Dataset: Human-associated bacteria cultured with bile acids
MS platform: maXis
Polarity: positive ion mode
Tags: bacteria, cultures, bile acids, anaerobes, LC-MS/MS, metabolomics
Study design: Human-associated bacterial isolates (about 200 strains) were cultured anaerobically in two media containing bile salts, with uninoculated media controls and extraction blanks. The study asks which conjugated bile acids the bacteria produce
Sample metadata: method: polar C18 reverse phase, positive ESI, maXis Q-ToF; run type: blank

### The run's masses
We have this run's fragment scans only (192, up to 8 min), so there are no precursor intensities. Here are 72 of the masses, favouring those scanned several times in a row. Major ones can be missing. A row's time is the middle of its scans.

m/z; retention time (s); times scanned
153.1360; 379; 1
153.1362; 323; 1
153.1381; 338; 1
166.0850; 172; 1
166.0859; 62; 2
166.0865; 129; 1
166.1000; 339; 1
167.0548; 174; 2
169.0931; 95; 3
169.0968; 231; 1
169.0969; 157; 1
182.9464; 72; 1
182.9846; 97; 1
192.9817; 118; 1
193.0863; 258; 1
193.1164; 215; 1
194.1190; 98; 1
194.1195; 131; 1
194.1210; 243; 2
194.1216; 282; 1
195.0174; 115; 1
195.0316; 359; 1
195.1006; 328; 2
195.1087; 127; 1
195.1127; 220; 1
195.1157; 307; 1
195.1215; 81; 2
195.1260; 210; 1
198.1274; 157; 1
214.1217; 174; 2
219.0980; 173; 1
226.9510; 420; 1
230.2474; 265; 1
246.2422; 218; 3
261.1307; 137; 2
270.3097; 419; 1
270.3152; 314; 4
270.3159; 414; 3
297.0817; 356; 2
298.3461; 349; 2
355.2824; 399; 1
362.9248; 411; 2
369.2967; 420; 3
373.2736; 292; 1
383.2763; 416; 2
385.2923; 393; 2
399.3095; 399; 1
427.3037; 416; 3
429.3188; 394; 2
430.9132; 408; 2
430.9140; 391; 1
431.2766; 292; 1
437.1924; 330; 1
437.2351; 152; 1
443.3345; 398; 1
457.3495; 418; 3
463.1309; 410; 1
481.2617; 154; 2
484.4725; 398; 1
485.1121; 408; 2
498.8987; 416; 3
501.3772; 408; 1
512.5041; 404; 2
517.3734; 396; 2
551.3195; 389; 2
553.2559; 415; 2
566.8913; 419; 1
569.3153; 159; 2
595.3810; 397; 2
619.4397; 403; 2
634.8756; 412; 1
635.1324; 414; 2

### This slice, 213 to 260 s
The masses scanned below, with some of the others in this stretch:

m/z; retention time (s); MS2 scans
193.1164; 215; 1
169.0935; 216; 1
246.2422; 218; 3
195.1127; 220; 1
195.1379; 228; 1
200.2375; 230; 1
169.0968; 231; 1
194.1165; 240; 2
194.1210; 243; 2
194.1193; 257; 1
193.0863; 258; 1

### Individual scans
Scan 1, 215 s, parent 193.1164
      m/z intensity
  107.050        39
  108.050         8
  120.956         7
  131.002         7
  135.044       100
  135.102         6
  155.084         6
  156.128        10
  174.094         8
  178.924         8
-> No confident formula. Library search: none.

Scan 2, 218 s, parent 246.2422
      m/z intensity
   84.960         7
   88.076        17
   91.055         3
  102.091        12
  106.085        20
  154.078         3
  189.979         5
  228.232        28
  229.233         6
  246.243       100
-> Best ion formula, uncertain: C14H32NO2+.
Assigned peaks:
- 88.076: C4H10NO+
- 102.091: C5H12NO+
- 228.232: C14H30NO+ (loss of H2O)
- 246.243: precursor

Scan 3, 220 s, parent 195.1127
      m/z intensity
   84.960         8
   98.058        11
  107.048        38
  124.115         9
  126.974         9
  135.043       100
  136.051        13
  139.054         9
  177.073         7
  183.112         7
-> The ion is C10H15N2O2+. This scan alone may not settle the call.
Assigned peaks:
- 135.043: C8H7O2+ (loss of C2H8N2)
- 136.051: C8H8O2+•
Possible structures for C10H14N2O2 [M+H]+ (probability):
- 9% 4-[(2-aminoethylamino)methyl]benzoic acid, NCCNCc1ccc(C(=O)O)cc1
- 4% 2-aminoethyl 4-(aminomethyl)benzoate, NCCOC(=O)c1ccc(CN)cc1
- 87% something else

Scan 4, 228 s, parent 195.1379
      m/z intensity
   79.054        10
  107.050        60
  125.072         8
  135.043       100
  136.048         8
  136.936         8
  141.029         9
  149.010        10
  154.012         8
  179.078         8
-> Best ion formula, uncertain: C12H19O2+. The call may need more than this one scan. Much of the strong signal is not assigned to this ion.

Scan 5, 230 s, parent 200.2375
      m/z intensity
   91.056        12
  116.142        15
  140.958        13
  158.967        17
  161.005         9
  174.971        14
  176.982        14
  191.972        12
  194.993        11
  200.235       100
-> No confident formula. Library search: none.

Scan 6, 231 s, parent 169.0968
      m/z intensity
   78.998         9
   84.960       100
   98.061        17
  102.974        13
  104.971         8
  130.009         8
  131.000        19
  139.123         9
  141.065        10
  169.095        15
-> Precursor loses C2H4 to 141.065. By mass alone: 141.065 C6H9N2O2+. No confident formula. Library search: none.

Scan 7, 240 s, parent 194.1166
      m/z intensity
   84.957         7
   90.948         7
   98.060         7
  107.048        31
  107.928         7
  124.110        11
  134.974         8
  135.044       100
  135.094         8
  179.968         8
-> The ion is C11H16NO2+. This scan alone may not settle the call.
Assigned peaks:
- 98.060: C5H8NO+ (loss of C6H8O)
- 135.044: C8H7O2+ (loss of C3H9N)

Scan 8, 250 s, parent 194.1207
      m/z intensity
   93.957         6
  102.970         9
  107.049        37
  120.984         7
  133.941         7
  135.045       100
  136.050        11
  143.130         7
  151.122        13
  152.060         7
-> No confident formula. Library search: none.

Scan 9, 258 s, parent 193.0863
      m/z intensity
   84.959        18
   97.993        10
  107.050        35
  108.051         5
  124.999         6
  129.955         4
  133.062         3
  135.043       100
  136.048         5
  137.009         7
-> Ion C11H13O3+, likely [M+H]+ of C11H12O3; structure open. This scan alone may not settle the call.
Assigned peaks:
- 107.050: C7H7O+ (loss of C4H6O2)
- 135.043: C8H7O2+ (loss of C3H6O)
Possible structures for C11H12O3 [M+H]+ (probability):
- 35% Helional, CC(C=O)Cc1ccc2c(c1)OCO2
- 12% Piperonyl acetone, CC(=O)CCc1ccc2c(c1)OCO2
- 53% something else

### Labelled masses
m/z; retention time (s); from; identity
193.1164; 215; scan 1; unlabelled
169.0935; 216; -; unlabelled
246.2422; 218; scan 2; tentatively C14H32NO2+
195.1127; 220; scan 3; probably C10H15N2O2+
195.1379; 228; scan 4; tentatively C12H19O2+ (the spectrum may be mixed)
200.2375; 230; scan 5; unlabelled
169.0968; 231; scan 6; unlabelled
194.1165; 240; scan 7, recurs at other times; probably C11H16NO2+ (perhaps background, or a peak's tail)
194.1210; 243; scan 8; unlabelled
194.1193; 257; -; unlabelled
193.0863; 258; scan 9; probably C11H12O3 [M+H]+